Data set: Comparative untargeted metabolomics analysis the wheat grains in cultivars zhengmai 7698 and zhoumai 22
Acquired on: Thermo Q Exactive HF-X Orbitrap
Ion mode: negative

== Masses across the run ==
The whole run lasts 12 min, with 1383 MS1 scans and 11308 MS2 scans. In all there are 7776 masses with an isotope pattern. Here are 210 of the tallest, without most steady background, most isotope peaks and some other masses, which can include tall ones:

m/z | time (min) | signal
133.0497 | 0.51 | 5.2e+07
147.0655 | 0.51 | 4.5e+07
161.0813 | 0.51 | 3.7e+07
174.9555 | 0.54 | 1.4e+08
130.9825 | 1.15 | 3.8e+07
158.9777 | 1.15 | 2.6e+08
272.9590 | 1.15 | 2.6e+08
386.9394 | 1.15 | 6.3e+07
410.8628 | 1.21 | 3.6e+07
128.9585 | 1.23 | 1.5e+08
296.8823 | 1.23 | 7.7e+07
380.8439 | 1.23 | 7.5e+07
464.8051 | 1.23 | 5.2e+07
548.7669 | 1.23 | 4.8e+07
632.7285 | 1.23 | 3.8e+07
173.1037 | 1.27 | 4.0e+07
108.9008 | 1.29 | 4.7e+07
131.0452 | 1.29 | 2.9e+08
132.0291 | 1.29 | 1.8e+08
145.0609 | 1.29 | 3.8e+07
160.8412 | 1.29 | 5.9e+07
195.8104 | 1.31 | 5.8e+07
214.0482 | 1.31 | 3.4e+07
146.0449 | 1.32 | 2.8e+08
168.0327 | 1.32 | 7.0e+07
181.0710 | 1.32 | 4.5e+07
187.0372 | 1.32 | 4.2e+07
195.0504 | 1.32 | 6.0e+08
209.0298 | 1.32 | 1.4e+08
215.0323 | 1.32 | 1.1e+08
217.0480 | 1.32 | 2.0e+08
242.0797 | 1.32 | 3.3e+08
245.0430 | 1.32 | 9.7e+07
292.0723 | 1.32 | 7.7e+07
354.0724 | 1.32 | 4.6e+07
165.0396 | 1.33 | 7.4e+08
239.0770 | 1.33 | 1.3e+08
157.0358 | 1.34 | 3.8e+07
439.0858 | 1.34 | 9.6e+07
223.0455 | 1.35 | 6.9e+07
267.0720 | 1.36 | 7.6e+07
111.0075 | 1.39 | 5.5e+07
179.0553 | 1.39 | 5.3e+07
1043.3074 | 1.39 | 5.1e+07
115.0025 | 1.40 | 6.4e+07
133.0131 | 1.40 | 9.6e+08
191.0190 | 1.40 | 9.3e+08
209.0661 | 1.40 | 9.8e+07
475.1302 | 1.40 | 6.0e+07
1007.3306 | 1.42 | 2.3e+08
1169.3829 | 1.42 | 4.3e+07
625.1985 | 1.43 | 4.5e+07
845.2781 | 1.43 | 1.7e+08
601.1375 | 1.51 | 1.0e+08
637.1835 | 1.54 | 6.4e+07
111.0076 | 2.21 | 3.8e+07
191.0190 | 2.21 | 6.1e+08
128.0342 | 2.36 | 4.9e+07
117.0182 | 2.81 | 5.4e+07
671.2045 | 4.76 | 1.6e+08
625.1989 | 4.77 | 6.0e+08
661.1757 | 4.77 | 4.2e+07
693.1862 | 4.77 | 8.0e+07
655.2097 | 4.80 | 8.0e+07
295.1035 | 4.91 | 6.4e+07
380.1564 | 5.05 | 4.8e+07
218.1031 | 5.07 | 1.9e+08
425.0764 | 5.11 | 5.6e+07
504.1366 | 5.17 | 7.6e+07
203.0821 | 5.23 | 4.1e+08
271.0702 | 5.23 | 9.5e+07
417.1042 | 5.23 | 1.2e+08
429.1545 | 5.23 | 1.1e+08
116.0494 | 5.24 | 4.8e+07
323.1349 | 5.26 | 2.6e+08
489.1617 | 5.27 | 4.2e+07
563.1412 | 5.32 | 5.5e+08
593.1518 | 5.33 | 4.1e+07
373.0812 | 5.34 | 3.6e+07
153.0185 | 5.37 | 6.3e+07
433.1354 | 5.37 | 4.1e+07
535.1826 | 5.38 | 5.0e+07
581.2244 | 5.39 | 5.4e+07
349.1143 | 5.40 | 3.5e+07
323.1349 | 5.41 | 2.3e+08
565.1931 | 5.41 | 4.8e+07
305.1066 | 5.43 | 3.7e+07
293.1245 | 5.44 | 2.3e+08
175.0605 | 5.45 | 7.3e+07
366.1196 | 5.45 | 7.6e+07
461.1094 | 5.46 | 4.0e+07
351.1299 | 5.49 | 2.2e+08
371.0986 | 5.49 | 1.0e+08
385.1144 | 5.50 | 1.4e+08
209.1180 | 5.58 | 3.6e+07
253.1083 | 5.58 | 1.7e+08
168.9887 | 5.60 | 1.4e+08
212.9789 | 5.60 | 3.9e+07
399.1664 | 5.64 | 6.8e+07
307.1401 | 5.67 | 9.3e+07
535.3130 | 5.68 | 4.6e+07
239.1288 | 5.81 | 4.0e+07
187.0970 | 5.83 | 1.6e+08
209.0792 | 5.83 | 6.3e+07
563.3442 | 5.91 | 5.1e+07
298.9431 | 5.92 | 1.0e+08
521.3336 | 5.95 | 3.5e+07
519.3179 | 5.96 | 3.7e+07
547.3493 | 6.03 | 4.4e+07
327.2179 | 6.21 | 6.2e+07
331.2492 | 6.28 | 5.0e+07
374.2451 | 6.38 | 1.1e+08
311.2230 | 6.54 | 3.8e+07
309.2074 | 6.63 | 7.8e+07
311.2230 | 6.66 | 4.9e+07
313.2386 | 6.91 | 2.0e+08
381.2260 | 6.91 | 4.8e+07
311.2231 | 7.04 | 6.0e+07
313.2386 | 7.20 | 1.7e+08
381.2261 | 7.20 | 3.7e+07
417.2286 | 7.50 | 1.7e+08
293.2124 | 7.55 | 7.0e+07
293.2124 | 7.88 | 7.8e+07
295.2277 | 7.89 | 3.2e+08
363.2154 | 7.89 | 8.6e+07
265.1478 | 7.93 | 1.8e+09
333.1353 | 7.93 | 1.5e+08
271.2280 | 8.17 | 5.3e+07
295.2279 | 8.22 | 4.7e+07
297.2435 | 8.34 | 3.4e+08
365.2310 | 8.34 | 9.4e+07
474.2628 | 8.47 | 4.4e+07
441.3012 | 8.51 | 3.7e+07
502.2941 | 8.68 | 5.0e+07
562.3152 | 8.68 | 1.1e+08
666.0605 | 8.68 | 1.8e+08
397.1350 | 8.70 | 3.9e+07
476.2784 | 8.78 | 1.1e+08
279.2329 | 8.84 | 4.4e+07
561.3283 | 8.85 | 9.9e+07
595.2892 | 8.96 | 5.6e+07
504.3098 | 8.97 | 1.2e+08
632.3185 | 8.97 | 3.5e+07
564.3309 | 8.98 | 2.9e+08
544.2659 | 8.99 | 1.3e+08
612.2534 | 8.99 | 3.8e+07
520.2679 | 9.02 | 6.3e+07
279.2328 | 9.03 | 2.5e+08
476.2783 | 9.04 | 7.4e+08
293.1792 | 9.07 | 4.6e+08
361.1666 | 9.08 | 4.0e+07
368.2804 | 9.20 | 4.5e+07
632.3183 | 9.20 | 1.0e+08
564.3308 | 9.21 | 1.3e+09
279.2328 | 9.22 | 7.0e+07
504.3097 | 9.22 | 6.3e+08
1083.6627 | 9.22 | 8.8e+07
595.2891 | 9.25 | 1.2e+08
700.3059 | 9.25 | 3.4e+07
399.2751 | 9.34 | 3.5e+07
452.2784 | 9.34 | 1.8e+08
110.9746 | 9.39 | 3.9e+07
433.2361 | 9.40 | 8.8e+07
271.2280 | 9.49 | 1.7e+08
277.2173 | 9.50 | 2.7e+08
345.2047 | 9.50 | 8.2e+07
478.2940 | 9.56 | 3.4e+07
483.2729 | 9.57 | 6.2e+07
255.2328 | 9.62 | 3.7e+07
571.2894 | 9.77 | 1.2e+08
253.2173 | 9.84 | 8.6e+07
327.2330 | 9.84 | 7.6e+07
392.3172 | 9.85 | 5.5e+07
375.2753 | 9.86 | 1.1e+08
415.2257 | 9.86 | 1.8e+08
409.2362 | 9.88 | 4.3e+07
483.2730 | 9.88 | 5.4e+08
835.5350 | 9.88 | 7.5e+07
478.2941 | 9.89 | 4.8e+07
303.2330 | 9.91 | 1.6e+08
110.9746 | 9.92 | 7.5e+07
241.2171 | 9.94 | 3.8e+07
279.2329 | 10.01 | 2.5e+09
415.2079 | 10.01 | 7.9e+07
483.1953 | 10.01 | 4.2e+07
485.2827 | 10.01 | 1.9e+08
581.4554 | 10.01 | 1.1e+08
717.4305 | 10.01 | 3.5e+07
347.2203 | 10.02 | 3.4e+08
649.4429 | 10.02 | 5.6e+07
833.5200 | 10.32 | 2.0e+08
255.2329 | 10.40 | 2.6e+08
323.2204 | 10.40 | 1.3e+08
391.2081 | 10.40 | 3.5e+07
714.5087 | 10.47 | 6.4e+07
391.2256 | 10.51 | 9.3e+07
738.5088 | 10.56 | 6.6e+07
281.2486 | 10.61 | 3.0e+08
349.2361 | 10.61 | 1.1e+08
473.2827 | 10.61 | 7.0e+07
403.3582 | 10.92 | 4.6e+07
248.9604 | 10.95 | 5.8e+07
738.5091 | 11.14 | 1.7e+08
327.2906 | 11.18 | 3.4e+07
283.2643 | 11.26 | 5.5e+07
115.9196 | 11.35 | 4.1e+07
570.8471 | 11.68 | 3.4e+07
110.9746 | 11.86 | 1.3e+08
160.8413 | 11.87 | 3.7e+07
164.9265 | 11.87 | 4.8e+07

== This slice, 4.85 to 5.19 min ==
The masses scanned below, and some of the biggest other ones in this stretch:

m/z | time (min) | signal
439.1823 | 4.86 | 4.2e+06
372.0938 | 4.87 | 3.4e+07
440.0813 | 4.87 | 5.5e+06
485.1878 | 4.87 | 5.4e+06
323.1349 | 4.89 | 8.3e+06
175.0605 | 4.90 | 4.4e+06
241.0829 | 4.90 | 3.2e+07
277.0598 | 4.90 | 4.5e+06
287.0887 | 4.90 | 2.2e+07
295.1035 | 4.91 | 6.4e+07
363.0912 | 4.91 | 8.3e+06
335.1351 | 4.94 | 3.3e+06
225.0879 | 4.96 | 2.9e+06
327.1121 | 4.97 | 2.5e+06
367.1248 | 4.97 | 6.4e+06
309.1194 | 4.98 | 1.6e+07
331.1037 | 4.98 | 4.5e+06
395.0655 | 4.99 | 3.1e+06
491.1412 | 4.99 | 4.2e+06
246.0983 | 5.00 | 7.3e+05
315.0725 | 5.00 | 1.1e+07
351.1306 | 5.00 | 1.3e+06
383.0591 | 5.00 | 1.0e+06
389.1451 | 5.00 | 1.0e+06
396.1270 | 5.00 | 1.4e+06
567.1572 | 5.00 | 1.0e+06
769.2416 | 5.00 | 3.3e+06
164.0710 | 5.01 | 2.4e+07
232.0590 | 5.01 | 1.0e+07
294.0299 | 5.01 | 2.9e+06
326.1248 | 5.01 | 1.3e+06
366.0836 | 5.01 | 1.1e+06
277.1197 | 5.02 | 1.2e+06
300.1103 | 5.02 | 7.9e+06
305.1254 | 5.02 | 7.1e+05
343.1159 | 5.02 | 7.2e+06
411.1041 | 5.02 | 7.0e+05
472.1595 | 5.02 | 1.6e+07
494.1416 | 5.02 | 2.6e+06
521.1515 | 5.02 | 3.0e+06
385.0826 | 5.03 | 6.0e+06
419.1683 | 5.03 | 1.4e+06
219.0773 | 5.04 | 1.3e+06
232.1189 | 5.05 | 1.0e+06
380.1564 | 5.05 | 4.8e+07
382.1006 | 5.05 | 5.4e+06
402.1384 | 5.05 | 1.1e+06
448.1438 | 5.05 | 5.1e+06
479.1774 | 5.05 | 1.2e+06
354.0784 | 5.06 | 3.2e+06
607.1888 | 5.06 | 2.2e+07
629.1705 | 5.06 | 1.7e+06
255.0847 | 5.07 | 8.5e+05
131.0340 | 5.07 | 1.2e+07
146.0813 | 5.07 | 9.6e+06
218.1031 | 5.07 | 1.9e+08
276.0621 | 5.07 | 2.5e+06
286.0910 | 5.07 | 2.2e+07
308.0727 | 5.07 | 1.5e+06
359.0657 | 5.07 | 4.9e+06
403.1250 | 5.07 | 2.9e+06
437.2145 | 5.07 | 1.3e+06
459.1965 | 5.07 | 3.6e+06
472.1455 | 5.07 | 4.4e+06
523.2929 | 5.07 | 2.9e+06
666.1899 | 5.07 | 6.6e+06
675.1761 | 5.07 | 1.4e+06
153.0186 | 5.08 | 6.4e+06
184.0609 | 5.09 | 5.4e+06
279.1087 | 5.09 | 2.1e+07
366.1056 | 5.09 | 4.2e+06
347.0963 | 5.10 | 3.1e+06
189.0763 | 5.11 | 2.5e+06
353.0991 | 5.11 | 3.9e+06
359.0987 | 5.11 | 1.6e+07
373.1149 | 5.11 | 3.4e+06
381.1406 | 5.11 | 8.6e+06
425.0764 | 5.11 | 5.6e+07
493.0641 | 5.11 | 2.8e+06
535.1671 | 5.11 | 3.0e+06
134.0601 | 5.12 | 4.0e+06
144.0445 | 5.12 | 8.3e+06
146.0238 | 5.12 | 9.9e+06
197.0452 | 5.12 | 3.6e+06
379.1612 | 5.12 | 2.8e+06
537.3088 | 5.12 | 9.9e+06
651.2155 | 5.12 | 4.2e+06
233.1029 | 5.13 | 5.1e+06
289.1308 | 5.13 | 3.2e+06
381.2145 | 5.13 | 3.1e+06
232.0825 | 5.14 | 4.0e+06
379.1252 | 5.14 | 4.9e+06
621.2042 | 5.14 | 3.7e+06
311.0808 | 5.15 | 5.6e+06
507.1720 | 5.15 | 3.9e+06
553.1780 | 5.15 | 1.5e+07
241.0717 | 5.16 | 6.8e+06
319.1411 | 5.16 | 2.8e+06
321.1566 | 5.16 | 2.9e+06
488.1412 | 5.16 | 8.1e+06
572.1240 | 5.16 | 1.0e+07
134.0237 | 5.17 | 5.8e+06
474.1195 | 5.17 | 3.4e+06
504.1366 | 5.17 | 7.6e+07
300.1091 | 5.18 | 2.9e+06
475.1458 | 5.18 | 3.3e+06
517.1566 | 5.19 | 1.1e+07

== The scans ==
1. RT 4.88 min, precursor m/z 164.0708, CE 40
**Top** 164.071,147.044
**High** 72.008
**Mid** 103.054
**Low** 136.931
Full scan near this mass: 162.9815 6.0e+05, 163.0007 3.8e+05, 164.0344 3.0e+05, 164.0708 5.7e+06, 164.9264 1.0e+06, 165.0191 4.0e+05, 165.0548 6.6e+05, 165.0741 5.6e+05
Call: Phenylalanine, NC(Cc1ccccc1)C(=O)O; C9H11NO2, [M-H]-. No standard was run. (p = 0.97).
Assigned peaks: 164.071 = precursor; 147.044 = C9H7O2-; 103.054 = C8H7-; 72.008 = C2H2NO2-
Structure candidates for C9H11NO2 [M-H]-, most likely first: Phenylalanine, NC(Cc1ccccc1)C(=O)O 0.97; something else 0.03

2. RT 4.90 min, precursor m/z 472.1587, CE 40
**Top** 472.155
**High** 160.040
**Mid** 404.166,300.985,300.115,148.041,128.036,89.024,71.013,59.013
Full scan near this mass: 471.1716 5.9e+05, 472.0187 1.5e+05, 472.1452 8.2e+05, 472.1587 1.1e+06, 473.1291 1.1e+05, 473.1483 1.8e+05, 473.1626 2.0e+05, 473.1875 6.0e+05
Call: Unassigned.

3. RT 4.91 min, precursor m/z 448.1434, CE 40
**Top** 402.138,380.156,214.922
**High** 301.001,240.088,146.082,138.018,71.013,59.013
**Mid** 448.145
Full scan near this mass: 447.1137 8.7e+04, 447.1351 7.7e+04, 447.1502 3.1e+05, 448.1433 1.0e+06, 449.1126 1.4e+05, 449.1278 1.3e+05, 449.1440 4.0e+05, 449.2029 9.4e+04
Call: Ion formula probably C16H27NNaO12-. Another ion of the same compound would help confirm this.

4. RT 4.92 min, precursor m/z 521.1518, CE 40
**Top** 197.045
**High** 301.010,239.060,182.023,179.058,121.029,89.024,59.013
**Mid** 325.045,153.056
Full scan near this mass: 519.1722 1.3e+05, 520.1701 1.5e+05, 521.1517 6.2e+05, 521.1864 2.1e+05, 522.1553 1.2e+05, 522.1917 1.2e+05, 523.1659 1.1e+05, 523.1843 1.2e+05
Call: Ion formula probably C21H29O15-. This scan alone may not settle the call.

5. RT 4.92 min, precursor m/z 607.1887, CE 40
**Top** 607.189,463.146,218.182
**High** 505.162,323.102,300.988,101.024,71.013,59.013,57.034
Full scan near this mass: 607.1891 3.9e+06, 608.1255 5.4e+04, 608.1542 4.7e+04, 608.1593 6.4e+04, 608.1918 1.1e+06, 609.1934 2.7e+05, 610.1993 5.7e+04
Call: No annotation.

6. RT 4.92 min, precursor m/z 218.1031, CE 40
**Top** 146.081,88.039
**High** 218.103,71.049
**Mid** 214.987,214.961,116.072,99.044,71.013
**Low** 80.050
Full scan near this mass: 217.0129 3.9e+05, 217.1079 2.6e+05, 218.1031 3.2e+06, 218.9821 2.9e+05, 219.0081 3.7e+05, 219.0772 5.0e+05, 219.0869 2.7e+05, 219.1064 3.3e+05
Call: C9H17NO5, seen as [M-H]-. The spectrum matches pantothenic acid, CC(C)(CO)C(O)C(=O)NCCC(=O)O (MSI level 2). Class: Organic oxygen compounds > Organooxygen compounds.
Assigned peaks: 218.103 = precursor; 146.081 = C6H12NO3- from *NC(=O)C(O)C(C)(C)CO; 116.072 = C5H10NO2-; 99.044 = C5H7O2-; 88.039 = C3H6NO2-; 71.049 = C4H7O- from *C(C)(C)CO; 71.013 = C3H3O2-

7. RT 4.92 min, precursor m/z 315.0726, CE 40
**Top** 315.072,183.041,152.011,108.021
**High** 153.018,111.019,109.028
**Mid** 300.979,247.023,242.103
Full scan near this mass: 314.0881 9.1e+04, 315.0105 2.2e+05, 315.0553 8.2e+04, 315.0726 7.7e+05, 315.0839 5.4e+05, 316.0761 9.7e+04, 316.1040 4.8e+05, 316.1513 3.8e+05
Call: Ion formula C13H15O9-; adduct and structure open. (p = 1.00). Class: Organooxygen compounds.
Assigned peaks: 315.072 = precursor; 247.023 = C12H7O6-; 153.018 = C7H5O4-; 152.011 = C7H4O4-•; 109.028 = C6H5O2-; 108.021 = C6H4O2-•

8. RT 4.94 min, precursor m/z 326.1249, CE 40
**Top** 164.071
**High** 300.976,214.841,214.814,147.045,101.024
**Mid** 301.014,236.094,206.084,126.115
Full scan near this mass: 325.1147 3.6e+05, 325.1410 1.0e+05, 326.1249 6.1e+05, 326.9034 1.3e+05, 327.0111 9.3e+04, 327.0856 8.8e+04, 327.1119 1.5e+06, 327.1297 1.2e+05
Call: Ion formula probably C15H20NO7-.

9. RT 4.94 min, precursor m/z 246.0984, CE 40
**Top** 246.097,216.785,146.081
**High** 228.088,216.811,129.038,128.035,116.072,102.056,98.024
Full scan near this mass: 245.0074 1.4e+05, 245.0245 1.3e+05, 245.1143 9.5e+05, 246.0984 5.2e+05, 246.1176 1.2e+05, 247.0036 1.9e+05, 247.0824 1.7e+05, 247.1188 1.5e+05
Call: Ion formula C10H16NO6-; adduct and structure open. (p = 1.00). Class: Carboxylic acids and derivatives.
Assigned peaks: 246.097 = precursor; 146.081 = C6H12NO3-; 128.035 = C5H6NO3-; 116.072 = C5H10NO2-; 102.056 = C4H8NO2-; 98.024 = C4H4NO2-

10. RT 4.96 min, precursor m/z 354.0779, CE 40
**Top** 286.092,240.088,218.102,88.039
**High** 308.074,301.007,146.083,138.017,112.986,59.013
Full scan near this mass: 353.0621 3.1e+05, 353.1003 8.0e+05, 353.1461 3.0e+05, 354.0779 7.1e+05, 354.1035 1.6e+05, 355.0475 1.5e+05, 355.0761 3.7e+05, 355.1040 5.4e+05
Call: Unknown.

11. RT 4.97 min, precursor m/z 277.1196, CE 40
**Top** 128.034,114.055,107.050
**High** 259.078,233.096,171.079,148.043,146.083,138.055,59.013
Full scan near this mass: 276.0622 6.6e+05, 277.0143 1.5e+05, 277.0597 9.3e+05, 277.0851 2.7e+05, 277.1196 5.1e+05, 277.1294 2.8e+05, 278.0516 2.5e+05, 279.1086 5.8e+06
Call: Unassigned. The spectrum may be mixed.

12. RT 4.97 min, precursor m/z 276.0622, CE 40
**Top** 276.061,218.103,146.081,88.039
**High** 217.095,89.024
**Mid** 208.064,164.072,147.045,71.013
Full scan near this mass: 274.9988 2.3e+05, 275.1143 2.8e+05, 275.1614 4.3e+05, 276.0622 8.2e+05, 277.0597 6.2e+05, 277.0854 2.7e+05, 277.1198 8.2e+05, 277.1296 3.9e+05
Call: Not annotated.

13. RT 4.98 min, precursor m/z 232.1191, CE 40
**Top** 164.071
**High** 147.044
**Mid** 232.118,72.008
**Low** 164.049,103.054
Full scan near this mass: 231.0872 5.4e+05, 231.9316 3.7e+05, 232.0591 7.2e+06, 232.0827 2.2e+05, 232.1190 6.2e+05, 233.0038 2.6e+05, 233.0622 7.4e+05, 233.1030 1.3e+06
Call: Ion formula probably C10H18NO5-. (p = 0.84) The spectrum may be mixed.
Assigned peaks: 232.118 = precursor; 164.071 = C9H10NO2-; 147.044 = C9H7O2-; 72.008 = C2H2NO2-

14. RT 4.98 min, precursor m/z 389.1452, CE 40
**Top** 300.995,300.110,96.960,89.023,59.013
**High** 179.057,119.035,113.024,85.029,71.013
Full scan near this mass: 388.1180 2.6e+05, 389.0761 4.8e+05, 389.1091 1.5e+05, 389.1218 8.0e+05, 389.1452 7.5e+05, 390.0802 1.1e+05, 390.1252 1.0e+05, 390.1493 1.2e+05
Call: C17H25O10-; most likely C16H24O8 as [M+HCOO]-. No structure assigned. The spectrum may be mixed.

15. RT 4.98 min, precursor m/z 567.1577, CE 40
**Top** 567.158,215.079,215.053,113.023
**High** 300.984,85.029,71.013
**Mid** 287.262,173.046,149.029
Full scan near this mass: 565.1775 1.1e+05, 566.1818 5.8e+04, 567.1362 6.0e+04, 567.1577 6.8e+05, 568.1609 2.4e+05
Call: No confident match or formula.

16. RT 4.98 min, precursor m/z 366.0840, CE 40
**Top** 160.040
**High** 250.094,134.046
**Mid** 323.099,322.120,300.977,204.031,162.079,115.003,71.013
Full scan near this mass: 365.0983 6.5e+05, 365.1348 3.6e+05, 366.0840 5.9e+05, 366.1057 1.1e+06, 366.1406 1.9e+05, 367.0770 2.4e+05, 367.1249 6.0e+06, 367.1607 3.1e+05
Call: C16H16NO9-; most likely C16H17NO9 as [M-H]-. No structure assigned. (p = 0.86) The spectrum may be mixed.
Assigned peaks: 160.040 = C9H6NO2-; 115.003 = C4H3O4-; 71.013 = C3H3O2-

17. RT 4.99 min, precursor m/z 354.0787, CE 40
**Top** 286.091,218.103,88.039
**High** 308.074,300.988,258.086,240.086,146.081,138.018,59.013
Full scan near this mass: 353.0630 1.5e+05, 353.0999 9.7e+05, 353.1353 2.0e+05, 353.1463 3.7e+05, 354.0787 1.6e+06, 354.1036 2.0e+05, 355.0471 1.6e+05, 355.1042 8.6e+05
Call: Not annotated.

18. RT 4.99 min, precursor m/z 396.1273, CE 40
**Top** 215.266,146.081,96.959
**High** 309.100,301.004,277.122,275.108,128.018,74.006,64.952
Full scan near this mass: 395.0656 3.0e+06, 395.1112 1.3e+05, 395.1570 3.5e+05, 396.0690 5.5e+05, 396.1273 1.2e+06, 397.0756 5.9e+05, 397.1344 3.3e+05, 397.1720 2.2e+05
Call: Unassigned.

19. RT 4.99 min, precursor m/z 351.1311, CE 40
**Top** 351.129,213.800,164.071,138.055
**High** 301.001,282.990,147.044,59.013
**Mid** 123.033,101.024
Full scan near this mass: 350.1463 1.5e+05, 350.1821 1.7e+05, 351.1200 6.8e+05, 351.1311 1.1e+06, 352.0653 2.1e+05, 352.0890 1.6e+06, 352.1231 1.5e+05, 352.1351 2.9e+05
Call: Appears at about the same time as scan 1, and the two masses fit one molecule, C9H11NO2, as [M-H]- there and [2M+Na-2H]- here. Without that clue: Ion formula probably C14H23O10-. Another ion of the same compound would help confirm this. Much of the strong signal is not assigned to this ion.

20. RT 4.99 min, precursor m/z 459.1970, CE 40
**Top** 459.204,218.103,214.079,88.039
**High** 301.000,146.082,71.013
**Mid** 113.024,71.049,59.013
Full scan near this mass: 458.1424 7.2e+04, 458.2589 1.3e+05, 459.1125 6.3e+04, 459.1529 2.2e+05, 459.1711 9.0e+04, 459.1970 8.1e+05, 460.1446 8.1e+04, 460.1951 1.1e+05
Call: Comes out with scan 6, and together they fit one molecule, C9H17NO5, as [M-H]- there and [2M+Na-2H]- here. Going by this scan only: Unknown.

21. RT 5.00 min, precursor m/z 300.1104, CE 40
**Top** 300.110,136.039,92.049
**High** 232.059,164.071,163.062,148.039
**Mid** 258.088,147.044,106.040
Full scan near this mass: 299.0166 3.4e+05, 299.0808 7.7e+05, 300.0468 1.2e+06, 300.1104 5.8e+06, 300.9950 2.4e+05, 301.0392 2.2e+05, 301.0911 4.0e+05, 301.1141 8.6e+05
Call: Unassigned.

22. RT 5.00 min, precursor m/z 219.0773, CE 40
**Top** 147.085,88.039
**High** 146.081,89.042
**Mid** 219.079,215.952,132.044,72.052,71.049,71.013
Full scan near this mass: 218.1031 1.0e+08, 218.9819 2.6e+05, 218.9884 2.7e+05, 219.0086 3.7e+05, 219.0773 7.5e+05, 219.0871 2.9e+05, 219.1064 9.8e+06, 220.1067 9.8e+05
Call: No annotation. The spectrum may be mixed.

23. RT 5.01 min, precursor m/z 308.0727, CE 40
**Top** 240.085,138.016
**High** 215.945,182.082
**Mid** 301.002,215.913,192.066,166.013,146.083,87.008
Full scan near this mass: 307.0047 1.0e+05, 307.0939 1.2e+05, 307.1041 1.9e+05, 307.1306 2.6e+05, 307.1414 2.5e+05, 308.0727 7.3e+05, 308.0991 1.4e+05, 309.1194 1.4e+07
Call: No annotation.

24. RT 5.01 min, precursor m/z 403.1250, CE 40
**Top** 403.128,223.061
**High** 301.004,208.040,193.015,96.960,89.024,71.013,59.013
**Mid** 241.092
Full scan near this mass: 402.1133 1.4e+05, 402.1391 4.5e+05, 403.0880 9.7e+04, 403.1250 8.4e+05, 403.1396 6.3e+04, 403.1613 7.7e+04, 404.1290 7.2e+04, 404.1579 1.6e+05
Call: Mass differences fit C6H12O6 to 223.061.

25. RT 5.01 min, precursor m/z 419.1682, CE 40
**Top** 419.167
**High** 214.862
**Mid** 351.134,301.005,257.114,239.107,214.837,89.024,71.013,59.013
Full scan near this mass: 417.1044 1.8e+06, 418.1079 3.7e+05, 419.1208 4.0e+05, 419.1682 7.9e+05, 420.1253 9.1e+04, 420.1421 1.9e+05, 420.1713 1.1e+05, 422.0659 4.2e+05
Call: Mass differences fit C6H10O5 to 257.114.

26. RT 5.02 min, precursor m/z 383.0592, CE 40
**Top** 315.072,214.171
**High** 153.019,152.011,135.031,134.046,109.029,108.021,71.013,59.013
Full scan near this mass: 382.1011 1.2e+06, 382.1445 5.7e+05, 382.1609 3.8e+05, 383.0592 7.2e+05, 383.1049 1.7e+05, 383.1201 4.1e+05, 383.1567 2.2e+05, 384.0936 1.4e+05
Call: No confident match or formula. The spectrum may be mixed.

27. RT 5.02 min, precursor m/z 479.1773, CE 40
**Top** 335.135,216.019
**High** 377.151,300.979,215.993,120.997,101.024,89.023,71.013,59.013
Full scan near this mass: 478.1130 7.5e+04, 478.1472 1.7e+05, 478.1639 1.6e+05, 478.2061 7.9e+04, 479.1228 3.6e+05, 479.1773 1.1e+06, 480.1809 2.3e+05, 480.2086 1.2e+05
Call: No annotation.

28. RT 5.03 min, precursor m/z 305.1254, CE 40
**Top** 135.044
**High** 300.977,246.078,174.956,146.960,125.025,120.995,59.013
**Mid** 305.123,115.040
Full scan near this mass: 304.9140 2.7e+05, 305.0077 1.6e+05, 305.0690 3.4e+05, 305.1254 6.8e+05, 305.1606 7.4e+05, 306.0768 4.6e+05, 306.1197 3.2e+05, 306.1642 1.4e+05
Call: Unknown. The spectrum may be mixed.

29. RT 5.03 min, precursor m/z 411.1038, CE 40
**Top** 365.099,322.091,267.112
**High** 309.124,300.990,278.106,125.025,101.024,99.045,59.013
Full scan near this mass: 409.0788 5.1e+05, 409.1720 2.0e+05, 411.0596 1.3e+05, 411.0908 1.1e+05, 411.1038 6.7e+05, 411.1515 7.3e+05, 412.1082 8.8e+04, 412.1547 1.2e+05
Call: Ion formula probably C16H16N6NaO6-. Another ion of the same compound would help confirm this. (p = 0.70) The spectrum may be mixed.
Assigned peaks: 125.025 = C6H5O3-; 101.024 = C4H5O3-; 99.045 = C5H7O2-; 59.013 = C2H3O2-

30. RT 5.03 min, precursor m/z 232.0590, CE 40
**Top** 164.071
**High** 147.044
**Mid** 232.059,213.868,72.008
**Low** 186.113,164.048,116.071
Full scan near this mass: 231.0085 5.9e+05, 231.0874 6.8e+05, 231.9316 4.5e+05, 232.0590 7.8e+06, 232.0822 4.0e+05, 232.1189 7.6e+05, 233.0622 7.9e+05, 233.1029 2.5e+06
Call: Appears at about the same time as scan 1, and the two masses fit one molecule, C9H11NO2, as [M-H]- there and [M-H+HCOONa]- here. [M-H+HCOONa]- of C9H11NO2, probably Phenylalanine, NC(Cc1ccccc1)C(=O)O. (p = 0.89). Class: Carboxylic acids and derivatives. Another ion of the same compound would help confirm this.
Assigned peaks: 232.059 = precursor; 164.071 = C9H10NO2-; 147.044 = C9H7O2- from *C(Cc1ccccc1)C(=O)O; 72.008 = C2H2NO2-

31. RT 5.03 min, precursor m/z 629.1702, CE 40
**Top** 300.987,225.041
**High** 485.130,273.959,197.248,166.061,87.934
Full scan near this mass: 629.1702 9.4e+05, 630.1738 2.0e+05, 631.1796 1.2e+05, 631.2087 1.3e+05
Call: Ion formula probably C25H34NaO17-. Another ion of the same compound would help confirm this.

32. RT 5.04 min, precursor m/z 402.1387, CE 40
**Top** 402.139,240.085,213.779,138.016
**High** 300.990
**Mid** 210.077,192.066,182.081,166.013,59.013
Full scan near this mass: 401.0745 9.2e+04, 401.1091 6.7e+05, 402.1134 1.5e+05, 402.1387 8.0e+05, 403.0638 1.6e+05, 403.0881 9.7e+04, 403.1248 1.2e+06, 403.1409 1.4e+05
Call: Mass differences fit C6H10O5 to 240.085.

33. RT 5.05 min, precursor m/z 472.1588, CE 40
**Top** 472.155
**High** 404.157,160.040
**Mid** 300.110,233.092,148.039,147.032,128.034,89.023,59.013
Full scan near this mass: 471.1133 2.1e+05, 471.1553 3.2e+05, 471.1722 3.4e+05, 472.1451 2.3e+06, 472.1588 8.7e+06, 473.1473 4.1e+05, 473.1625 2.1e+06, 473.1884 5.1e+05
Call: Not annotated.

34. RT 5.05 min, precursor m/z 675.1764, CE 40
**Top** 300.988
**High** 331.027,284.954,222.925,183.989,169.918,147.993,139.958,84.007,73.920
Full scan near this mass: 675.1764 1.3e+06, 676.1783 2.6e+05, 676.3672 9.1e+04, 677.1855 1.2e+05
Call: Ion formula probably C26H36NaO19-. Another ion of the same compound would help confirm this. Much of the strong signal is not assigned to this ion.

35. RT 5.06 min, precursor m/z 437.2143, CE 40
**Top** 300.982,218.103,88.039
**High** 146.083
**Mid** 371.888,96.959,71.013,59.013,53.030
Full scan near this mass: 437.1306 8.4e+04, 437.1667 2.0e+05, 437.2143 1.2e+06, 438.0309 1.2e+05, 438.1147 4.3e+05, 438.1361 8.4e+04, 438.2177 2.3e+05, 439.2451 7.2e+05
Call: Appears at about the same time as scan 6, and the two masses fit one molecule, C9H17NO5, as [M-H]- there and [2M-H]- here. The ion is then C18H33N2O10-.

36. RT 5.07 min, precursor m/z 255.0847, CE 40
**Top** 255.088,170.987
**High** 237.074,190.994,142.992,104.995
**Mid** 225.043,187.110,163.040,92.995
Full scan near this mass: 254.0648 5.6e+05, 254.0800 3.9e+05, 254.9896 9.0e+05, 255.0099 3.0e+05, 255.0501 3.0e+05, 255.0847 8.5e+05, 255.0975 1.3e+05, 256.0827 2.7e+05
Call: No confident match or formula. The spectrum may be mixed.

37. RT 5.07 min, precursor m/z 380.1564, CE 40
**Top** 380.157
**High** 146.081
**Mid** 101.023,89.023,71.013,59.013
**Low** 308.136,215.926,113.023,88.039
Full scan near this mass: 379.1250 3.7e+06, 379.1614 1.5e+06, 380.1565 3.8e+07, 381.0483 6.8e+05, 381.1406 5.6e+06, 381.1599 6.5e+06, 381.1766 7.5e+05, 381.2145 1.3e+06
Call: No annotation.

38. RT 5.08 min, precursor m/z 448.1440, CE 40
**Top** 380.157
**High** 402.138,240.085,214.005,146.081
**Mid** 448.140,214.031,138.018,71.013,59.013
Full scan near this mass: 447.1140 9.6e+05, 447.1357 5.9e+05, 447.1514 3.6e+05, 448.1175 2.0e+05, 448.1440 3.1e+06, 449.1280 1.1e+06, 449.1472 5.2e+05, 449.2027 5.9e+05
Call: Ion formula C16H27NNaO12-; adduct and structure open. Another ion of the same compound would help confirm this.

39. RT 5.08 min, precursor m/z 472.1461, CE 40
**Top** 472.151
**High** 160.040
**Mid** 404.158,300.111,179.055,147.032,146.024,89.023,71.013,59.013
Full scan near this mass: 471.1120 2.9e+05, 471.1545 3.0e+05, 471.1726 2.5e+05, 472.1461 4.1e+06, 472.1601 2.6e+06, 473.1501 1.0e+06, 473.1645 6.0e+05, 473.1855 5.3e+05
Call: No confident match or formula.

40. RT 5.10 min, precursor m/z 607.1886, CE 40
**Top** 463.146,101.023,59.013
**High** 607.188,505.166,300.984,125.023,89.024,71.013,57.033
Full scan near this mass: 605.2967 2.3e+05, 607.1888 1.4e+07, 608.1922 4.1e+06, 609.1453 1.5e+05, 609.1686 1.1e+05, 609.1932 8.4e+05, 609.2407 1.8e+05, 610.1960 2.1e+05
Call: Ion formula probably C25H35O17-. Another ion of the same compound would help confirm this. (p = 0.88).
Assigned peaks: 607.188 = precursor; 125.023 = C6H5O3-; 101.023 = C4H5O3-; 89.024 = C3H5O3-; 71.013 = C3H3O2-; 59.013 = C2H3O2-; 57.033 = C3H5O-

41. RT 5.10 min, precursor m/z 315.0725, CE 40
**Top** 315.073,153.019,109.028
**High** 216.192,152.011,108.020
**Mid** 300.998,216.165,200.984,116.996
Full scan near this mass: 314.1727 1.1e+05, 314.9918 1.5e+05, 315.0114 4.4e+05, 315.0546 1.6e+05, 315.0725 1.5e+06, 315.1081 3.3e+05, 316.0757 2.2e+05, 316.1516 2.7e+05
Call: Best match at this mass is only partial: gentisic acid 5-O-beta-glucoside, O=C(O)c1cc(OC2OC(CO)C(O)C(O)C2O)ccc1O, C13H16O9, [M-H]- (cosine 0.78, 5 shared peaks). Tentative formulas, best first: C13H15O9- 0.92. Under C13H15O9-: assigned ions: 153.019 C7H5O4-, 109.028 C6H5O2-. Mass differences fit C6H10O5 to 153.019.

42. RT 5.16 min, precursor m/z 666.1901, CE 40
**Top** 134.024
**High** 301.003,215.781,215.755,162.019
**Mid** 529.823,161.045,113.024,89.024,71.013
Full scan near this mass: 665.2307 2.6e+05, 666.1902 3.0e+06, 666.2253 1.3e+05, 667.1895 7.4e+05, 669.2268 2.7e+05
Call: Unknown.

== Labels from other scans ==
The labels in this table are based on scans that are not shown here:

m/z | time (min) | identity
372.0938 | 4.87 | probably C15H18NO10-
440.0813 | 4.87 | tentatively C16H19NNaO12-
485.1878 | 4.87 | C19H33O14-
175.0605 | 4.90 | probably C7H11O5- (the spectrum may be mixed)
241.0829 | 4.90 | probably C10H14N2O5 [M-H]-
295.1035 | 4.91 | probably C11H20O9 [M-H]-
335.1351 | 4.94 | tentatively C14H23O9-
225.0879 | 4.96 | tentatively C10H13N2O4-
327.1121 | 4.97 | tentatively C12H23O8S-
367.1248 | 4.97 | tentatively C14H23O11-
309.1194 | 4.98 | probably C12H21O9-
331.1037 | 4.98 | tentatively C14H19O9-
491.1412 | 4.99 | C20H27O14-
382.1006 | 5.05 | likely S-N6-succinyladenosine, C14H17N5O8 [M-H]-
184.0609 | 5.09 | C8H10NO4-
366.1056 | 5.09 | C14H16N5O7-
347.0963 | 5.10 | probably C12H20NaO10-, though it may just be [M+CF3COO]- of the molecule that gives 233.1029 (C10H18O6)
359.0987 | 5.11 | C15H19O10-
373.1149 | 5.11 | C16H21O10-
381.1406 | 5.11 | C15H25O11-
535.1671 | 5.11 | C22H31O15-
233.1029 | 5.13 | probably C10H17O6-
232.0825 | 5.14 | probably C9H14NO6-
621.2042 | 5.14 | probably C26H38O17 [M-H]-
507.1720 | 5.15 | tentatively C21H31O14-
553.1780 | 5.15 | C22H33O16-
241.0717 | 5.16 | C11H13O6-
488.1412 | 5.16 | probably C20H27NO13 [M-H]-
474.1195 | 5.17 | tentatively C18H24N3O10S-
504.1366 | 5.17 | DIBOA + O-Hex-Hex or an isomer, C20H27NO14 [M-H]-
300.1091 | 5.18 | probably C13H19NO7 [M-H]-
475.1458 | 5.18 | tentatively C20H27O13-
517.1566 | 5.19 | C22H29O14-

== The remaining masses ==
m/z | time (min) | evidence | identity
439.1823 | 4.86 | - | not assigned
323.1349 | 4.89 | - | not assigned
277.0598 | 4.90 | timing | probably [M+Cl]- of the molecule that gives 241.0829 (C10H14N2O5)
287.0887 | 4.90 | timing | probably [M+HCOO]- of the molecule that gives 241.0829 (C10H14N2O5)
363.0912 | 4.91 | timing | probably [M-H+HCOONa]- of the molecule that gives 295.1035 (C11H20O9)
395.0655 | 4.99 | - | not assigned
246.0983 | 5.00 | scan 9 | C10H16NO6-
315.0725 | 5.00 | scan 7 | C13H15O9-
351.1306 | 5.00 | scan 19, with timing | tentatively C14H23O10- (the spectrum may be mixed), though it may just be [2M+Na-2H]- of the molecule that gives 164.0710 (Phenylalanine)
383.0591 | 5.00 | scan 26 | not assigned
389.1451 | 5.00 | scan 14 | probably C16H24O8 [M+HCOO]- (the spectrum may be mixed)
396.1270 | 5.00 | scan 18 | not assigned
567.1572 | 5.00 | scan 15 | not assigned
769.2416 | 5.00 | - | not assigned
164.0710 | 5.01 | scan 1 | Phenylalanine, C9H11NO2 [M-H]-
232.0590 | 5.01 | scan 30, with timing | probably [M-H+HCOONa]- of the molecule that gives 164.0710 (Phenylalanine)
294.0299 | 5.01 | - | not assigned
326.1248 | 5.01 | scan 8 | tentatively C15H20NO7-
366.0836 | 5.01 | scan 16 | probably C16H17NO9 [M-H]- (the spectrum may be mixed)
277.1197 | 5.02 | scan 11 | not assigned
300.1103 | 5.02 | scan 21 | not assigned
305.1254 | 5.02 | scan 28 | not assigned
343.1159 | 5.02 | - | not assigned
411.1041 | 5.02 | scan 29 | tentatively C16H16N6NaO6- (the spectrum may be mixed)
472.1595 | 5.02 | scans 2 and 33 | not assigned
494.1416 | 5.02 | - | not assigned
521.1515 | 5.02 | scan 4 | tentatively C21H29O15-
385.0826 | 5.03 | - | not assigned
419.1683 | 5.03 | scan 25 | not assigned
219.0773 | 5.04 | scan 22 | not assigned
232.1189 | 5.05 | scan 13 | tentatively C10H18NO5- (the spectrum may be mixed)
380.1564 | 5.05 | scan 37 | not assigned
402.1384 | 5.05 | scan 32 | not assigned
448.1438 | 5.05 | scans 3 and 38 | tentatively C16H27NNaO12-
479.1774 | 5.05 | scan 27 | not assigned
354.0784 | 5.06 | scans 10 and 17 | not assigned
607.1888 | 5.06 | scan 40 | tentatively C25H35O17-
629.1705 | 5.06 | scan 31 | tentatively C25H34NaO17-
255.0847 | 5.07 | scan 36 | not assigned
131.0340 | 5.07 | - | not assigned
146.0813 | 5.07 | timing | probably an in-source fragment of the molecule that gives 218.1031 (putatively pantothenic acid)
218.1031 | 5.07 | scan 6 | putatively pantothenic acid, C9H17NO5 [M-H]-
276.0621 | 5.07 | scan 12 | not assigned
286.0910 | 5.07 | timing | probably [M-H+HCOONa]- of the molecule that gives 218.1031 (putatively pantothenic acid)
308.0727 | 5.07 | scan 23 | not assigned
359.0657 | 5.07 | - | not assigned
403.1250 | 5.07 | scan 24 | not assigned
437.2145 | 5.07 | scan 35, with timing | probably [2M-H]- of the molecule that gives 218.1031 (putatively pantothenic acid)
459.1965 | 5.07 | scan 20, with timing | probably [2M+Na-2H]- of the molecule that gives 218.1031 (putatively pantothenic acid)
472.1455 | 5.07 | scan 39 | not assigned
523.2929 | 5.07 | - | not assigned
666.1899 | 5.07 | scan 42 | not assigned
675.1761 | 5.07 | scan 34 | tentatively C26H36NaO19- (the spectrum may be mixed)
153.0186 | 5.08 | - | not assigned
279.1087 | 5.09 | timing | probably [M+HCOO]- of the molecule that gives 233.1029 (C10H18O6)
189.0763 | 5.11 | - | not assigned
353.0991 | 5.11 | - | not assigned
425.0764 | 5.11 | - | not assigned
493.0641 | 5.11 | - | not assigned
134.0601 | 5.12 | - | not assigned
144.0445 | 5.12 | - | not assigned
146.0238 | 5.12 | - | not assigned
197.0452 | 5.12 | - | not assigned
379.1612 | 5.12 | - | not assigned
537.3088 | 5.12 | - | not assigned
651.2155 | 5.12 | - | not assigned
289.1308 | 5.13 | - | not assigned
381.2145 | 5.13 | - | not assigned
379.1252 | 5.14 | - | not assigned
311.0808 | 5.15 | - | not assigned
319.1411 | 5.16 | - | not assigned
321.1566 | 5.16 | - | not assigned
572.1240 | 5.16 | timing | probably [M-H+HCOONa]- of the molecule that gives 504.1366 (DIBOA + O-Hex-Hex or an isomer)
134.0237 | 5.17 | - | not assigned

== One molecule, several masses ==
- At 4.90 min, 3 masses probably come from one molecule, C10H14N2O5: 241.0829 [M-H]-, 287.0887 [M+HCOO]- and 277.0598 [M+Cl]-.
- At 4.91 min, 2 masses probably come from one molecule, C11H20O9: 295.1035 [M-H]- and 363.0912 [M-H+HCOONa]-.
- At 5.01 min, 2 masses probably come from one molecule, Phenylalanine (C9H11NO2): 164.0710 [M-H]- and 232.0590 [M-H+HCOONa]-.
- At 5.07 min, 5 masses probably come from one molecule, putatively pantothenic acid (C9H17NO5): 218.1031 [M-H]-, 286.0910 [M-H+HCOONa]-, 437.2145 [2M-H]-, 459.1965 [2M+Na-2H]- and 146.0813 fragment.
- At 5.13 min, 2 masses probably come from one molecule, C10H18O6: 233.1029 [M-H]- and 279.1087 [M+HCOO]-.
- At 5.17 min, 2 masses probably come from one molecule, DIBOA + O-Hex-Hex or an isomer (C20H27NO14): 504.1366 [M-H]- and 572.1240 [M-H+HCOONa]-.